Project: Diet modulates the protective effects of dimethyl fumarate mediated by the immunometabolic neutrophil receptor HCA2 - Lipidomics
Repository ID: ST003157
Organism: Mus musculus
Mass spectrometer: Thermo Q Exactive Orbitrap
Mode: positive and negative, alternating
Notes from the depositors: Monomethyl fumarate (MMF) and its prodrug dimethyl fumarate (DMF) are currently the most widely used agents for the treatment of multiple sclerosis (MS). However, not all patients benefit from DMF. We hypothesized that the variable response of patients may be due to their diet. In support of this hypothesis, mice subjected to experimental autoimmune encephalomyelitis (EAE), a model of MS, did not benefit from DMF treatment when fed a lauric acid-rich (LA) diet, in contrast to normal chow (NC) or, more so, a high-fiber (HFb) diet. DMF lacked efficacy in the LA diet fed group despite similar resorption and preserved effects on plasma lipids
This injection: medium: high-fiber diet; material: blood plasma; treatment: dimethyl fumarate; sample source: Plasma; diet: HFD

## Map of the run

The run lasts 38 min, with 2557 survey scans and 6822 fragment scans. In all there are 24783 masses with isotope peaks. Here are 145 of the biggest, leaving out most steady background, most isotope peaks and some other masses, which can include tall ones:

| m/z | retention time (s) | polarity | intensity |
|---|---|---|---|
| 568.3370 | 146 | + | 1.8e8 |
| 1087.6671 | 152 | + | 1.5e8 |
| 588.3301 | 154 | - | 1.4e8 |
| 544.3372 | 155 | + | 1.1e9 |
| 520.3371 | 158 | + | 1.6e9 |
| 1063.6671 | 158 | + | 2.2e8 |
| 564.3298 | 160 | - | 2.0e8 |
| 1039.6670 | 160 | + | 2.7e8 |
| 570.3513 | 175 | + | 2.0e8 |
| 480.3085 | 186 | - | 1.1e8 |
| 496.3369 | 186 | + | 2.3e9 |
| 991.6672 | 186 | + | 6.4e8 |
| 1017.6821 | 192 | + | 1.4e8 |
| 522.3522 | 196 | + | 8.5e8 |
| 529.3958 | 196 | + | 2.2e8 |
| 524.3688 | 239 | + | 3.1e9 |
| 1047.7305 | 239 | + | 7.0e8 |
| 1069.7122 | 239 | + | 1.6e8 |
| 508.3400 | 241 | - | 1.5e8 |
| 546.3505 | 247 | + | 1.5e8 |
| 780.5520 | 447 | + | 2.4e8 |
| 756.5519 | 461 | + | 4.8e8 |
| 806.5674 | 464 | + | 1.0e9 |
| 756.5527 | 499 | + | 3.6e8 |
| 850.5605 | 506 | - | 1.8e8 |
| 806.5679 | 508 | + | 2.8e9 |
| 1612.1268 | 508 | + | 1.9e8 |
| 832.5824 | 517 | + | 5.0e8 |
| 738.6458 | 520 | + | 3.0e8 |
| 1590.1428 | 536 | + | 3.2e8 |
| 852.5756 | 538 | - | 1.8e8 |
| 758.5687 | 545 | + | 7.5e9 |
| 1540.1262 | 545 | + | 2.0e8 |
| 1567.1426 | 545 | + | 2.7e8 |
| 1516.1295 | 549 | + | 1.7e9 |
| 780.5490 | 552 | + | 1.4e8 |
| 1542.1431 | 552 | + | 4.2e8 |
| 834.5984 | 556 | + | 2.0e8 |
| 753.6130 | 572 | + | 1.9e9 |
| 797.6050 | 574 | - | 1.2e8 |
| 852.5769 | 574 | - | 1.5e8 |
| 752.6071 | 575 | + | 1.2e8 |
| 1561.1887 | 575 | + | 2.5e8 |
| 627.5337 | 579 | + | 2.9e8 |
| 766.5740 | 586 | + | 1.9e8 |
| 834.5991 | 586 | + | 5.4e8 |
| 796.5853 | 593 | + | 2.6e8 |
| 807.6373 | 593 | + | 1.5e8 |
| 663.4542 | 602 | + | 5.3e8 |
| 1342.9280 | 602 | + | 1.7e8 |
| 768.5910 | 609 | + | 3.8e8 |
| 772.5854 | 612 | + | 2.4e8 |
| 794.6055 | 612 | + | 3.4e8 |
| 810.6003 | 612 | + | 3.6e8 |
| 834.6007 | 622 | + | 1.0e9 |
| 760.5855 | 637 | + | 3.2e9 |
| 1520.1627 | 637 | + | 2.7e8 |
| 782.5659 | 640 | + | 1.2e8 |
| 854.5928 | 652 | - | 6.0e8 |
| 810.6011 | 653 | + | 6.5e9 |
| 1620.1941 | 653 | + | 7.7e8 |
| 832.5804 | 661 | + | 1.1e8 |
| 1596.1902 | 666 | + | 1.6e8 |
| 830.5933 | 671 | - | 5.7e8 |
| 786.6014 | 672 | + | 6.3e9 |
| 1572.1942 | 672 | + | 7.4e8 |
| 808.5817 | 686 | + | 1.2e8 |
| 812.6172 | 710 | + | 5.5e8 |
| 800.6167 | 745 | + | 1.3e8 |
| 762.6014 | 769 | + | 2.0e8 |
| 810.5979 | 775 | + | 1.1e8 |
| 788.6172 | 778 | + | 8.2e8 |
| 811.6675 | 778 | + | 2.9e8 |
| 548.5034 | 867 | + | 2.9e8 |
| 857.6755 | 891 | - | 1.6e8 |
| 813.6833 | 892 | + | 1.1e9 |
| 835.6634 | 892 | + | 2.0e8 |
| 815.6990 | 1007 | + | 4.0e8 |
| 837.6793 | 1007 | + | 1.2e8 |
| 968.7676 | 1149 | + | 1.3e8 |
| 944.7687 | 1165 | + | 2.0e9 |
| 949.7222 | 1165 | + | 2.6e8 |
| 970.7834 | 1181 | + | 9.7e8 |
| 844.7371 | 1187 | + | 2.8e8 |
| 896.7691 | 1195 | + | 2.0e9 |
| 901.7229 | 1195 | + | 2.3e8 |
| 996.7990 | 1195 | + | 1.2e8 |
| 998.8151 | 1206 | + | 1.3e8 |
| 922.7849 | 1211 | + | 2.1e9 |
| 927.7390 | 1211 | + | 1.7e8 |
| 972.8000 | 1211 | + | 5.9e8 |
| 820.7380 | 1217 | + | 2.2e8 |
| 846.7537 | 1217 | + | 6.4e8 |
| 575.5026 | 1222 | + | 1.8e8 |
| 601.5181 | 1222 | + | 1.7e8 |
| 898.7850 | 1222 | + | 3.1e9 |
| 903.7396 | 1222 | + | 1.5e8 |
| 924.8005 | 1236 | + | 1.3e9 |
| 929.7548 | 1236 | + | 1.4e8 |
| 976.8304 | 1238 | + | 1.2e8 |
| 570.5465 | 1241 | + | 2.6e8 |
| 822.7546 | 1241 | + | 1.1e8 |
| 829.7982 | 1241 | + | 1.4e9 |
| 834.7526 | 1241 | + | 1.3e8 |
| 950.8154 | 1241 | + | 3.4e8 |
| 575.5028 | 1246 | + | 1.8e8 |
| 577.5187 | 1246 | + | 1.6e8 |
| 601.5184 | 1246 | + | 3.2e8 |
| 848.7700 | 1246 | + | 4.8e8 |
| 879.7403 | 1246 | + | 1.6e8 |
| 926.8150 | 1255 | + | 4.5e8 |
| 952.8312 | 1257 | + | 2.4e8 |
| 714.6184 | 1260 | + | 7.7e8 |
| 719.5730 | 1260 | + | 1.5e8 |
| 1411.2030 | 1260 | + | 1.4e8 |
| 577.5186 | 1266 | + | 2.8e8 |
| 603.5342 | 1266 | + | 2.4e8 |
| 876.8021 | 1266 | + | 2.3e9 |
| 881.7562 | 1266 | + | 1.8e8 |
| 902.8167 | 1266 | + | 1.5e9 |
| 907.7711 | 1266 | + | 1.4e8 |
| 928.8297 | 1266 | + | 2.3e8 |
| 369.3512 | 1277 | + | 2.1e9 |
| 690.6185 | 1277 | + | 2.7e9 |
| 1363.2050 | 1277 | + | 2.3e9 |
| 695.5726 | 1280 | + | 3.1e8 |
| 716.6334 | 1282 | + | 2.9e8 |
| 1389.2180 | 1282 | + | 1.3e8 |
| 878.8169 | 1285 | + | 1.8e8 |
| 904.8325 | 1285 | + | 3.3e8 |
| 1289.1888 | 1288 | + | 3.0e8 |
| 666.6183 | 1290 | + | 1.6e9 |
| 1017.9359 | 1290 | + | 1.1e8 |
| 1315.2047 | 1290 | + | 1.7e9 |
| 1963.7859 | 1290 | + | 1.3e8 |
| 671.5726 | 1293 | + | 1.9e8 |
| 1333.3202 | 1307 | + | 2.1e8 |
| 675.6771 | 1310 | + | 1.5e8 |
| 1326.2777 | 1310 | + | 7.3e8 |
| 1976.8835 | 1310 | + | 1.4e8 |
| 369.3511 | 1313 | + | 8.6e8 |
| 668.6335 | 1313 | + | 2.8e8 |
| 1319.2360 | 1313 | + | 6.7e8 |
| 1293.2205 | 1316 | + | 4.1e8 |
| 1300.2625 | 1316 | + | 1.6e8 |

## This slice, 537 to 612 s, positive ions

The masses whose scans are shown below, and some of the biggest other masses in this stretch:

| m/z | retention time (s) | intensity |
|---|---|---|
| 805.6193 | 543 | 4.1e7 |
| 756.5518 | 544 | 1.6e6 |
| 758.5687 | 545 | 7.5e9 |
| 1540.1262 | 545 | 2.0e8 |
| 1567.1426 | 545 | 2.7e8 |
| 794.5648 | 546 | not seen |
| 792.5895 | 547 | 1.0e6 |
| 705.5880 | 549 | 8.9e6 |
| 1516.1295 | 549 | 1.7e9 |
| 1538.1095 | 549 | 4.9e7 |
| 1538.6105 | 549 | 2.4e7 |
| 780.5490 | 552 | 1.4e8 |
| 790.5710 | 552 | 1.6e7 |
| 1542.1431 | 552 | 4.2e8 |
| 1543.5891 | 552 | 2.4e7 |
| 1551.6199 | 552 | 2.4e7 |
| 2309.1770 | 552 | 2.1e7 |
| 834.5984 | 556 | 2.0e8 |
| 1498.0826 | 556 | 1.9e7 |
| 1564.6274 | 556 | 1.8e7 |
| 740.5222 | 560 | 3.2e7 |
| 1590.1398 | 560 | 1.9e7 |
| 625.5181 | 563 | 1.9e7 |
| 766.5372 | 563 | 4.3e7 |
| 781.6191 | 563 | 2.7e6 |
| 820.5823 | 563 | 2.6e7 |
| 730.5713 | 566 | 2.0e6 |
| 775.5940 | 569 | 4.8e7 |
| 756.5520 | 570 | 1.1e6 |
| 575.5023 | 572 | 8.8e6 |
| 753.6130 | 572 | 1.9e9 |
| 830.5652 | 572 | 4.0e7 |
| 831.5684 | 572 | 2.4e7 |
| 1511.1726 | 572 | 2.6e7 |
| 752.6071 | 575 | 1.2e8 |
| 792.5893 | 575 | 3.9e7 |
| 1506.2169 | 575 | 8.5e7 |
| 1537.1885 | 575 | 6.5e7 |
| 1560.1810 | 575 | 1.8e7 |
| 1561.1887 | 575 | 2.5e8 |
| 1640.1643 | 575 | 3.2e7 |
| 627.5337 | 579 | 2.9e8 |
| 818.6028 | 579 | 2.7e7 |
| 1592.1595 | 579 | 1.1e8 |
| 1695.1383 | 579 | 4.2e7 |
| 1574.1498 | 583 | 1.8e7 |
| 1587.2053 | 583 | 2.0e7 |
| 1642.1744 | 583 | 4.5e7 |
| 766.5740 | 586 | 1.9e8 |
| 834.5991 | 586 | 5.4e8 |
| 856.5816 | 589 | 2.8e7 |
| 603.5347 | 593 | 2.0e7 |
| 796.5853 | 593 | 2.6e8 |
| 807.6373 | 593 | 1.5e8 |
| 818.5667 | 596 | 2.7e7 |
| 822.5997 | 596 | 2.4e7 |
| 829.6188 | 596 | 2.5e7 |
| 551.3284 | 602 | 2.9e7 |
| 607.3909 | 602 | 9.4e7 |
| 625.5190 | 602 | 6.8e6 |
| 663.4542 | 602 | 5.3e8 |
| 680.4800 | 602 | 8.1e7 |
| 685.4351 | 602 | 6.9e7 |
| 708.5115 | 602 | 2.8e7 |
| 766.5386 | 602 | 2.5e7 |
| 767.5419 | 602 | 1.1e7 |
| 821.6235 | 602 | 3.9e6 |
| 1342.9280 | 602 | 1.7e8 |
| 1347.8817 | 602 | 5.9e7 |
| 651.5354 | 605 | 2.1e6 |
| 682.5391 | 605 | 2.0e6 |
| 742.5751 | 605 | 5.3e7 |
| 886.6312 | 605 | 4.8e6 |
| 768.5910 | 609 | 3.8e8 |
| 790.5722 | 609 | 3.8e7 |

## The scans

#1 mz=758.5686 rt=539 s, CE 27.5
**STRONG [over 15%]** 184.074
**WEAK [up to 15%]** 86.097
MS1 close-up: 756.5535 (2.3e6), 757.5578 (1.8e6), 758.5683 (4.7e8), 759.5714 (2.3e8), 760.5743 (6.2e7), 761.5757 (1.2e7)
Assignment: [M+H]+ of PC 34:2, C42H80NO8P.
Assigned peaks: 86.097 = C5H12N+ | 184.074 = C5H15NO4P+

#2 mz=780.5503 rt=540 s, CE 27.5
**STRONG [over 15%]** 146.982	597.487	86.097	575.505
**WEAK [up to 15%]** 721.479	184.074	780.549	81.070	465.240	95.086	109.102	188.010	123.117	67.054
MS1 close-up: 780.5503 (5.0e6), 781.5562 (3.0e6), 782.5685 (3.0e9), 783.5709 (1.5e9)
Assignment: C42H80NNaO8P+; most likely C42H80NO8P as [M+Na]+. No structure assigned. Likely class: Glycerophospholipids.
Assigned peaks: 86.097 = C5H12N+ | 146.982 = C2H5NaO4P+ | 721.479 = C39H71NaO8P+ loss of C3H9N | 780.549 = C42H80NNaO8P+ (precursor)

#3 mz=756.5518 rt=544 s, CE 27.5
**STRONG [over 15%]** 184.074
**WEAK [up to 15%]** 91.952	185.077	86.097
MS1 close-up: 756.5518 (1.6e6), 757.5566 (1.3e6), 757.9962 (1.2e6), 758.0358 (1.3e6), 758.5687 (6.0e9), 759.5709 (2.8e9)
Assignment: Level 3: PC 34:3 | C42H78NO8P | [M+H]+.
Assigned peaks: 184.074 = C5H15NO4P+

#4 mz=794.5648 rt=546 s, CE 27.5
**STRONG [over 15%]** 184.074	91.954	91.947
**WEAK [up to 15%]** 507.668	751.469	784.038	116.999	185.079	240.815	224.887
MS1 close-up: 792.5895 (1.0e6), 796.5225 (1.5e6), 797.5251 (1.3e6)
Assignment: The ion is best explained as C45H81NO8P+.
Assigned peaks: 184.074 = C5H15NO4P+

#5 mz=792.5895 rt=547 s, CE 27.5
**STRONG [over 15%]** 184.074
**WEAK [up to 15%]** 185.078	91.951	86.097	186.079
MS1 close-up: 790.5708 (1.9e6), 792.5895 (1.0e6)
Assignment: Lipid: PC O-38:6 (C46H82NO7P, [M+H]+).
Assigned peaks: 86.097 = C5H12N+ | 184.074 = C5H15NO4P+

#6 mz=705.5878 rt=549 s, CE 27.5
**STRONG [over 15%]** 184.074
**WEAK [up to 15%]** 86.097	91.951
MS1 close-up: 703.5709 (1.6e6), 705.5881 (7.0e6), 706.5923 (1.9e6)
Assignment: sphingomyelin; SM 34:0;O2; C39H81N2O6P; [M+H]+.
Assigned peaks: 86.097 = C5H12N+ | 184.074 = C5H15NO4P+

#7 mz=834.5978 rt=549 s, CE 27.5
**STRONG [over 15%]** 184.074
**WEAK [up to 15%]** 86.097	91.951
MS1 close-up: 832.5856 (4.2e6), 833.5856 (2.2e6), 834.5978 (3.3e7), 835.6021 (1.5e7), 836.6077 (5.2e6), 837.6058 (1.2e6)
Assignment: C48H85NO8P+; most likely C48H84NO8P as [M+H]+. No structure assigned. Likely class: Glycerophospholipids.
Assigned peaks: 86.097 = C5H12N+ | 184.074 = C5H15NO4P+

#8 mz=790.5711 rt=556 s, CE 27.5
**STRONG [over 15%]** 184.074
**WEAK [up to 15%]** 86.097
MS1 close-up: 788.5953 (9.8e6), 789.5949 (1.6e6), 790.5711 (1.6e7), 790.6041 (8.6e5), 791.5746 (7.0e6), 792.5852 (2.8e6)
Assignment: [M+H]+ of PC O-38:7, C46H80NO7P.
Assigned peaks: 86.097 = C5H12N+ | 184.074 = C5H15NO4P+

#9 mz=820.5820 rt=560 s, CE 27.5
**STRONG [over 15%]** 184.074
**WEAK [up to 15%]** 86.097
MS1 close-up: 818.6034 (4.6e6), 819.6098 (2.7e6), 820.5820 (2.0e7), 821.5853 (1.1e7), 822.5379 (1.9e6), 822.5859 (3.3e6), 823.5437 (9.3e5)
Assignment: C47H83NO8P+; most likely C47H82NO8P as [M+H]+. No structure assigned. Likely class: Glycerophospholipids.
Assigned peaks: 86.097 = C5H12N+ | 184.074 = C5H15NO4P+

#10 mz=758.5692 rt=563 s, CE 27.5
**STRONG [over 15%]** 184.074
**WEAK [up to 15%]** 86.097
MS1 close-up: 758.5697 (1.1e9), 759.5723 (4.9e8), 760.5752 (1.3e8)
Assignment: [M+H]+ of PC 34:2, C42H80NO8P.
Assigned peaks: 184.074 = C5H15NO4P+

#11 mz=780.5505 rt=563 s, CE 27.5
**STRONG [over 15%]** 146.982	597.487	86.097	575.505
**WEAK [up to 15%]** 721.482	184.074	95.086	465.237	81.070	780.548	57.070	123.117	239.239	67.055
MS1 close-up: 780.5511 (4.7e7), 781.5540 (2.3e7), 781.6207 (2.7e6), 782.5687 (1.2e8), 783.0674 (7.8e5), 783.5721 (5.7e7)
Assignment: Ion formula C42H80NNaO8P+; adduct and structure open. Likely class: Glycerophospholipids.
Assigned peaks: 86.097 = C5H12N+ | 95.086 = C7H11+ | 146.982 = C2H5NaO4P+ | 465.237 = C23H39NaO6P+ | 721.482 = C39H71NaO8P+ loss of C3H9N | 780.548 = C42H80NNaO8P+ (precursor)

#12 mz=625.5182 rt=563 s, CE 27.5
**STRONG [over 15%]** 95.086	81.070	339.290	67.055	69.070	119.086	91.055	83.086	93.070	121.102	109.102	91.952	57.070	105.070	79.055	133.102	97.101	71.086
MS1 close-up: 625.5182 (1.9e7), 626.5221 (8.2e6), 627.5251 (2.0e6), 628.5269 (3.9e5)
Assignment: Ion formula C41H69O4+; adduct and structure open. Likely class: Glycerolipids.
Assigned peaks: 57.070 = C4H9+ | 67.055 = C5H7+ | 69.070 = C5H9+ | 71.086 = C5H11+ | 79.055 = C6H7+ | 81.070 = C6H9+ | 83.086 = C6H11+ | 91.055 = C7H7+ | 93.070 = C7H9+ | 95.086 = C7H11+ | 97.101 = C7H13+ | 105.070 = C8H9+ | 109.102 = C8H13+ | 119.086 = C9H11+ | 121.102 = C9H13+ | 133.102 = C10H13+ | 339.290 = C21H39O3+

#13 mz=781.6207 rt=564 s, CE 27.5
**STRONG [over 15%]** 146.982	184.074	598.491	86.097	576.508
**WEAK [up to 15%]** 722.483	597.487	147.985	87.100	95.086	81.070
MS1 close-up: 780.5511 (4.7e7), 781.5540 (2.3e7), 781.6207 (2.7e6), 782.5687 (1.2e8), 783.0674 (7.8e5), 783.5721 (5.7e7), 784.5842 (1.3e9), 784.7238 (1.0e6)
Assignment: Ion formula C45H86N2O6P+; adduct and structure open. The spectrum may be mixed.

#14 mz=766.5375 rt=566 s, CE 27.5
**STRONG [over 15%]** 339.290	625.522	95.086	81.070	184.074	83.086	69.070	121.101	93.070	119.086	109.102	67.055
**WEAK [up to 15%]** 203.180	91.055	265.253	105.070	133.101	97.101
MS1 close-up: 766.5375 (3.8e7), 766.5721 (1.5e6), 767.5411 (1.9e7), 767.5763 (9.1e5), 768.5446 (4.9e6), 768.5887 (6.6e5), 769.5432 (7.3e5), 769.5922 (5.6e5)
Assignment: Ion formula C43H77NO8P+; adduct and structure open. Likely class: Glycerophospholipids.
Assigned peaks: 67.055 = C5H7+ | 69.070 = C5H9+ | 81.070 = C6H9+ | 83.086 = C6H11+ | 91.055 = C7H7+ | 93.070 = C7H9+ | 95.086 = C7H11+ | 97.101 = C7H13+ | 105.070 = C8H9+ | 109.102 = C8H13+ | 119.086 = C9H11+ | 121.101 = C9H13+ | 133.101 = C10H13+ | 184.074 = C5H15NO4P+ | 203.180 = C15H23+ | 265.253 = C18H33O+ | 339.290 = C21H39O3+ | 625.522 = C41H69O4+

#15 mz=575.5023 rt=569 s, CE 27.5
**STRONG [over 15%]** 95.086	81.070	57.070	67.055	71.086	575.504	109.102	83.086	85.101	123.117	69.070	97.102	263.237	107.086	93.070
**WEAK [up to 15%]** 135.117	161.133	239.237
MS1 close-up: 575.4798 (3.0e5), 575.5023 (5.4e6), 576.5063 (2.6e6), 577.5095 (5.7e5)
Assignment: Ion formula C37H67O4+; adduct and structure open.
Assigned peaks: 57.070 = C4H9+ | 67.055 = C5H7+ | 69.070 = C5H9+ | 71.086 = C5H11+ | 81.070 = C6H9+ | 83.086 = C6H11+ | 85.101 = C6H13+ | 93.070 = C7H9+ | 95.086 = C7H11+ | 97.102 = C7H13+ | 107.086 = C8H11+ | 109.102 = C8H13+ | 123.117 = C9H15+ | 135.117 = C10H15+ | 161.133 = C12H17+ | 239.237 = C16H31O+ | 263.237 = C18H31O+ | 575.504 = C37H67O4+ (precursor)

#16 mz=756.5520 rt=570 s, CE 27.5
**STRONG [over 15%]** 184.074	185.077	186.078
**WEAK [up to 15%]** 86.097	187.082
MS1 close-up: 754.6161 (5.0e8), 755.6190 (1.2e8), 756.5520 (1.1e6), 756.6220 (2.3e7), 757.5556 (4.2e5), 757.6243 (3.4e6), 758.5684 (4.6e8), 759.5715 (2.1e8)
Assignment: C42H79NO8P+; most likely C42H78NO8P as [M+H]+. No structure assigned. Likely class: Glycerophospholipids.
Assigned peaks: 86.097 = C5H12N+ | 184.074 = C5H15NO4P+

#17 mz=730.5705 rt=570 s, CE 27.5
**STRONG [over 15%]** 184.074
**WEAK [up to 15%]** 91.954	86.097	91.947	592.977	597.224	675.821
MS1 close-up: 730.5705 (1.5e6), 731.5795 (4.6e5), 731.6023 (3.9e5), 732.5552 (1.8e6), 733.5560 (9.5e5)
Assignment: Best ion formula, uncertain: C41H81NO7P+. Likely class: Glycerophospholipids.
Assigned peaks: 184.074 = C5H15NO4P+

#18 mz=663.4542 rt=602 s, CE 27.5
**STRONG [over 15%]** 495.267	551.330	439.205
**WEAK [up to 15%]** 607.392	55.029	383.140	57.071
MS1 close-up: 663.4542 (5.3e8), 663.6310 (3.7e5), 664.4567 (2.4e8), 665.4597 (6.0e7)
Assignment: Neutral formula C42H63O4P ([M+H]+); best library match Tris(2,4-di-tert-butylphenyl)phosphate, SMILES CC(C)(C)c1ccc(OP(=O)(Oc2ccc(C(C)(C)C)cc2C(C)(C)C)Oc2ccc(C(C)(C)C)cc2C(C)(C)C)c(C(C)(C)C)c1.
Assigned peaks: 383.140 = C22H24O4P+ | 439.205 = C26H32O4P+ | 495.267 = C30H40O4P+ | 551.330 = C34H48O4P+ | 607.392 = C38H56O4P+ loss of C4H8

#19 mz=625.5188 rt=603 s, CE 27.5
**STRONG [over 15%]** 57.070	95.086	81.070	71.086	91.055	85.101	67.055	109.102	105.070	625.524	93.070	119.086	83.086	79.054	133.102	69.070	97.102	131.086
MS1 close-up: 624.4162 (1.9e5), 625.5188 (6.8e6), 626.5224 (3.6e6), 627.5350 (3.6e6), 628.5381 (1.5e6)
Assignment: C41H69O4+; most likely C41H70O5 as [M+H-H2O]+. No structure assigned.
Assigned peaks: 57.070 = C4H9+ | 67.055 = C5H7+ | 69.070 = C5H9+ | 71.086 = C5H11+ | 79.054 = C6H7+ | 81.070 = C6H9+ | 83.086 = C6H11+ | 85.101 = C6H13+ | 91.055 = C7H7+ | 93.070 = C7H9+ | 95.086 = C7H11+ | 97.102 = C7H13+ | 105.070 = C8H9+ | 109.102 = C8H13+ | 119.086 = C9H11+ | 131.086 = C10H11+ | 133.102 = C10H13+ | 625.524 = C41H69O4+ (precursor)

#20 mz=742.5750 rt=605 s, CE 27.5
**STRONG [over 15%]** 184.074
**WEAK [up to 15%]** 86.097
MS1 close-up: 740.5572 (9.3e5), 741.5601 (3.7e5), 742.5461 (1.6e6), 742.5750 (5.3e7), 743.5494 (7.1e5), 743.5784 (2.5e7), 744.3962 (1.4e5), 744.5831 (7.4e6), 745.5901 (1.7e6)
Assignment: C42H81NO7P+; most likely C42H80NO7P as [M+H]+. No structure assigned. Likely class: Glycerophospholipids.
Assigned peaks: 184.074 = C5H15NO4P+

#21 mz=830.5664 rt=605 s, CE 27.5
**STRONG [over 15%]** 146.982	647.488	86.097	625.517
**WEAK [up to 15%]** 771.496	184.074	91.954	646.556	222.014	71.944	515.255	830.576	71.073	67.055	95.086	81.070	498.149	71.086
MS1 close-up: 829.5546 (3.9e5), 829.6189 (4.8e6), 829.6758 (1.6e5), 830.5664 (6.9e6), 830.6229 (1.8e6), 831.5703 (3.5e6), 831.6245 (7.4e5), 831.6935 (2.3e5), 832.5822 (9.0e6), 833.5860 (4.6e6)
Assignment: C46H82NNaO8P+; most likely C46H82NO8P as [M+Na]+. No structure assigned. Likely class: Glycerophospholipids. A better scan would help confirm this.
Assigned peaks: 86.097 = C5H12N+ | 146.982 = C2H5NaO4P+ | 222.014 = C4H10NNaO6P+ | 515.255 = C27H41NaO6P+ | 771.496 = C43H73NaO8P+ loss of C3H9N | 830.576 = C46H82NNaO8P+ (precursor)

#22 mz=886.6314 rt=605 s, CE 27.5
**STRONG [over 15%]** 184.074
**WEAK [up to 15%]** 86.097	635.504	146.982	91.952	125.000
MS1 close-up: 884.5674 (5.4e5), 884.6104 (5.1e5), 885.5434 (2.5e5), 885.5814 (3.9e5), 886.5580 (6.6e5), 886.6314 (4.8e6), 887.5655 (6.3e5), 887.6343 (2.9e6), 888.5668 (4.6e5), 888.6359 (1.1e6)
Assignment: C52H89NO8P+; most likely C52H88NO8P as [M+H]+. No structure assigned. Likely class: Glycerophospholipids.
Assigned peaks: 86.097 = C5H12N+ | 184.074 = C5H15NO4P+

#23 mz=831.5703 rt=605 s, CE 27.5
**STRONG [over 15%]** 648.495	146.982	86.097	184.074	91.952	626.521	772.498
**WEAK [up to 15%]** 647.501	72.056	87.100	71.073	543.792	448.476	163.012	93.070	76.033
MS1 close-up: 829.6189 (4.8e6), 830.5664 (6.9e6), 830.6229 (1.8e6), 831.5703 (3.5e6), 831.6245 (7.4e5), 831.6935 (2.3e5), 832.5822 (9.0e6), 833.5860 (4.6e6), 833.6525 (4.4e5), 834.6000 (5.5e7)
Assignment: Likely the lipid PC 38:5 (C46H82NO8P, [M+Na]+). What was isolated is the M+1 isotope of that ion.

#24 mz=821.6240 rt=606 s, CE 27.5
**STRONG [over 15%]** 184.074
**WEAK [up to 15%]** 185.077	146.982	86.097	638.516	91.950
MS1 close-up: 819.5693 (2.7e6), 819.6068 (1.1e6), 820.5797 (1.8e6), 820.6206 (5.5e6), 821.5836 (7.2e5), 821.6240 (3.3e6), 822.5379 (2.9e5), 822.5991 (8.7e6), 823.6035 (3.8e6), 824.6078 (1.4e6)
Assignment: Likely the lipid PC O-40:6 (C48H86NO7P, [M+H]+). What was isolated is the M+1 isotope of that ion.

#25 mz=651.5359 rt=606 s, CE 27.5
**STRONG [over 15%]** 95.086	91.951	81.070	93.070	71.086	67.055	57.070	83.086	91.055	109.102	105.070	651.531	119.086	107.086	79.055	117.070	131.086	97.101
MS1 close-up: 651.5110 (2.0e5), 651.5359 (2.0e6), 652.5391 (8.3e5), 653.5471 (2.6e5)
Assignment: Best ion formula, uncertain: C43H71O4+.
Assigned peaks: 57.070 = C4H9+ | 67.055 = C5H7+ | 71.086 = C5H11+ | 79.055 = C6H7+ | 81.070 = C6H9+ | 83.086 = C6H11+ | 91.055 = C7H7+ | 93.070 = C7H9+ | 95.086 = C7H11+ | 97.101 = C7H13+ | 105.070 = C8H9+ | 107.086 = C8H11+ | 109.102 = C8H13+ | 117.070 = C9H9+ | 119.086 = C9H11+ | 131.086 = C10H11+ | 651.531 = C43H71O4+ (precursor)

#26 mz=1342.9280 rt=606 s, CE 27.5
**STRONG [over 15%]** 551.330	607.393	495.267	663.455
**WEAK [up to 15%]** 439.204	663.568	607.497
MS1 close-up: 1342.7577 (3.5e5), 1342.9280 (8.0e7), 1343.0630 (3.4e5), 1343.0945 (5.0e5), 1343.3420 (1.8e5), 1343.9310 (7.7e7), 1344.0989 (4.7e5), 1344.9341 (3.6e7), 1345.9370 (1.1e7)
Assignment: Elutes with scan 18, and the two masses fit one molecule, C42H63O4P, as [M+H]+ there and [2M+NH4]+ here. The ion is then C84H130NO8P2+.

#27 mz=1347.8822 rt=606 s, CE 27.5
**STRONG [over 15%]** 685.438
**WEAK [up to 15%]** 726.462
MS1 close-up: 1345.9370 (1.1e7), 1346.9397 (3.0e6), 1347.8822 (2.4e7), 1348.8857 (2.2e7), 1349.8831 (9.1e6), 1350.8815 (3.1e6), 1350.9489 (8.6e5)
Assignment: Appears at about the same time as scan 18, and together they fit one molecule, C42H63O4P, as [M+H]+ there and [2M+Na]+ here. The ion is then C84H126NaO8P2+.

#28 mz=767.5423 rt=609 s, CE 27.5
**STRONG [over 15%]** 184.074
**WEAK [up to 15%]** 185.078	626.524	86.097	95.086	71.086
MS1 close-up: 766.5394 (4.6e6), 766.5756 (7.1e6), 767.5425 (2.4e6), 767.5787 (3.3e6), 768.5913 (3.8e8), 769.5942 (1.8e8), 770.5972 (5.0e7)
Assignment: Ion formula C43H77NO8P+; adduct and structure open. What was isolated is the M+1 isotope of that ion. The spectrum may be mixed.

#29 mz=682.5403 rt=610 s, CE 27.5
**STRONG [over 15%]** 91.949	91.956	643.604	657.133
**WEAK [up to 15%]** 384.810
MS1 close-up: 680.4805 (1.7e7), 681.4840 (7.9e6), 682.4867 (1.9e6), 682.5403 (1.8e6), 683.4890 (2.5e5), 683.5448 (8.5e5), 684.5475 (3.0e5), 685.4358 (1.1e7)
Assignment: Likely inorganic or metal-containing ion. The spectrum may be mixed.

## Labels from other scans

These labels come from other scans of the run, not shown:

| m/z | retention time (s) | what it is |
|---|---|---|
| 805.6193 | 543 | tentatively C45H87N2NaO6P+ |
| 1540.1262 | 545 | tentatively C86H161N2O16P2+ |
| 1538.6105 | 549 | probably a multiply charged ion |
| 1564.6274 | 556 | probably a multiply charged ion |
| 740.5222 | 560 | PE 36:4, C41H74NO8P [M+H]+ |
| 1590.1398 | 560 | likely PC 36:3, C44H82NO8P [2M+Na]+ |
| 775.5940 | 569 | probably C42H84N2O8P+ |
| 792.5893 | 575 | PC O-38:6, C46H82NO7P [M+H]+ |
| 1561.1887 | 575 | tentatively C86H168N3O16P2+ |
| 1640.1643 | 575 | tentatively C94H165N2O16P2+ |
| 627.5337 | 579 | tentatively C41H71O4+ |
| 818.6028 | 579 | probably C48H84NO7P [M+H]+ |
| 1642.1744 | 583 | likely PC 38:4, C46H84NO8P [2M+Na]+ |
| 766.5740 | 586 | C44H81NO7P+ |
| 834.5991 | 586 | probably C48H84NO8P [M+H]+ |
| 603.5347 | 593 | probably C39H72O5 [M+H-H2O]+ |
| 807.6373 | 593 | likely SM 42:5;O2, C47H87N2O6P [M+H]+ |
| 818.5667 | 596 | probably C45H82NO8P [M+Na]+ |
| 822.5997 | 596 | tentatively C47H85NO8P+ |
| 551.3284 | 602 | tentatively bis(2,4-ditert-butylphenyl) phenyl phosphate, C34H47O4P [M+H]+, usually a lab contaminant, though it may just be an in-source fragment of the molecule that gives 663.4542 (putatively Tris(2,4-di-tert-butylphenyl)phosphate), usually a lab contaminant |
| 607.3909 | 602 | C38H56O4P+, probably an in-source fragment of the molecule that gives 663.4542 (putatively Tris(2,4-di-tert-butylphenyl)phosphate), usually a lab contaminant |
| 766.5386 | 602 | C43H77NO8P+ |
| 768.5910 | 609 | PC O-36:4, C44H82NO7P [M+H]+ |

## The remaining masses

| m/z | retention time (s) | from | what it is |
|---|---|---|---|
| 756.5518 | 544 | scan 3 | PC 34:3, C42H78NO8P [M+H]+ |
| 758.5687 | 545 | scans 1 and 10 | PC 34:2, C42H80NO8P [M+H]+ |
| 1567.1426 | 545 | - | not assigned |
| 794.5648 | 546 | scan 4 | C45H81NO8P+ (not in the survey scan, so doubtful) |
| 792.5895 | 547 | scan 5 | PC O-38:6, C46H82NO7P [M+H]+ |
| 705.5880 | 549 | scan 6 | SM 34:0;O2, C39H81N2O6P [M+H]+ |
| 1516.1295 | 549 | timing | probably [2M+H]+ of the molecule that gives 758.5687 (PC 34:2) |
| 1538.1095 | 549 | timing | probably [2M+Na]+ of the molecule that gives 758.5687 (PC 34:2) |
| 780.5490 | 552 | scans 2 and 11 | probably C42H80NO8P [M+Na]+ |
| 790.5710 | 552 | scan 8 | PC O-38:7, C46H80NO7P [M+H]+ |
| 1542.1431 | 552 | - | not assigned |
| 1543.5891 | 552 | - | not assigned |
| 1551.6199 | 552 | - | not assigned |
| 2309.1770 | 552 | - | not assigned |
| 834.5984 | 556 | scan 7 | probably C48H84NO8P [M+H]+ |
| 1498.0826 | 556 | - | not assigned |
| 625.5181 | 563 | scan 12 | C41H69O4+ |
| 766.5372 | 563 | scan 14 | C43H77NO8P+ |
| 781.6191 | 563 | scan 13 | probably C45H86N2O6P+ (the spectrum may be mixed) |
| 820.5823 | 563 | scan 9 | probably C47H82NO8P [M+H]+ |
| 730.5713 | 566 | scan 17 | tentatively C41H81NO7P+ |
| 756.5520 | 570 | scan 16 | probably C42H78NO8P [M+H]+ |
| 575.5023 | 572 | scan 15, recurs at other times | C37H67O4+ (perhaps background, or a peak's tail) |
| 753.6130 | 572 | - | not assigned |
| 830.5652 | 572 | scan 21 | probably C46H82NO8P [M+Na]+ |
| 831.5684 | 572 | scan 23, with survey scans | probably an isotope peak of 830.5652 |
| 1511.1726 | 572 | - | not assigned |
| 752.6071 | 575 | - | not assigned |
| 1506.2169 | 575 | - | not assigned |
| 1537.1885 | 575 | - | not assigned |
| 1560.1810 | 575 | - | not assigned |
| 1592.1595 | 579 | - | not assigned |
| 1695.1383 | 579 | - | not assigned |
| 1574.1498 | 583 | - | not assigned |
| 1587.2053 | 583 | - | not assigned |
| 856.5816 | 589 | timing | probably [M+Na]+ of the molecule that gives 834.5991 (C48H84NO8P) |
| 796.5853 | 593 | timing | probably [M+H]+ of the molecule that gives 818.5667 (C45H82NO8P) |
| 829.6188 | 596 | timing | probably [M+Na]+ of the molecule that gives 807.6373 (likely SM 42:5;O2) |
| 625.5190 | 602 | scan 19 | probably C41H70O5 [M+H-H2O]+ |
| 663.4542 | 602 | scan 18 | putatively Tris(2,4-di-tert-butylphenyl)phosphate, C42H63O4P [M+H]+, usually a lab contaminant |
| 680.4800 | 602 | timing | probably [M+NH4]+ of the molecule that gives 663.4542 (putatively Tris(2,4-di-tert-butylphenyl)phosphate), usually a lab contaminant |
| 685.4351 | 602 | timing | probably [M+Na]+ of the molecule that gives 663.4542 (putatively Tris(2,4-di-tert-butylphenyl)phosphate), usually a lab contaminant |
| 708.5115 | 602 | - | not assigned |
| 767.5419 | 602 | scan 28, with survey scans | probably an isotope peak of 766.5386 |
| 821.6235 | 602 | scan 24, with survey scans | probably an isotope peak of 820.6204 |
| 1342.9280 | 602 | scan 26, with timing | probably [2M+NH4]+ of the molecule that gives 663.4542 (putatively Tris(2,4-di-tert-butylphenyl)phosphate), usually a lab contaminant |
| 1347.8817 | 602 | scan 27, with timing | probably [2M+Na]+ of the molecule that gives 663.4542 (putatively Tris(2,4-di-tert-butylphenyl)phosphate), usually a lab contaminant |
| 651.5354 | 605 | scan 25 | tentatively C43H71O4+ |
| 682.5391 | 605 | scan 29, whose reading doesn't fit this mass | not assigned |
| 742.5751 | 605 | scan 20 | probably C42H80NO7P [M+H]+ |
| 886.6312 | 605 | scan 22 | probably C52H88NO8P [M+H]+ |
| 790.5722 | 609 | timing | probably [M+Na]+ of the molecule that gives 768.5910 (PC O-36:4) |

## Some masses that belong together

- At 545 s, 3 masses probably come from one molecule, PC 34:2 (C42H80NO8P): 758.5687 [M+H]+, 1516.1295 [2M+H]+ and 1538.1095 [2M+Na]+.
- At 586 s, 2 masses probably come from one molecule, C48H84NO8P: 834.5991 [M+H]+ and 856.5816 [M+Na]+.
- At 593 s, 2 masses probably come from one molecule, likely SM 42:5;O2 (C47H87N2O6P): 807.6373 [M+H]+ and 829.6188 [M+Na]+.
- At 596 s, 2 masses probably come from one molecule, C45H82NO8P: 818.5667 [M+Na]+ and 796.5853 [M+H]+.
- At 602 s, 6 masses probably come from one molecule, putatively Tris(2,4-di-tert-butylphenyl)phosphate (C42H63O4P), usually a lab contaminant: 663.4542 [M+H]+, 685.4351 [M+Na]+, 680.4800 [M+NH4]+, 1347.8817 [2M+Na]+, 1342.9280 [2M+NH4]+ and 607.3909 fragment.
- At 609 s, 2 masses probably come from one molecule, PC O-36:4 (C44H82NO7P): 768.5910 [M+H]+ and 790.5722 [M+Na]+.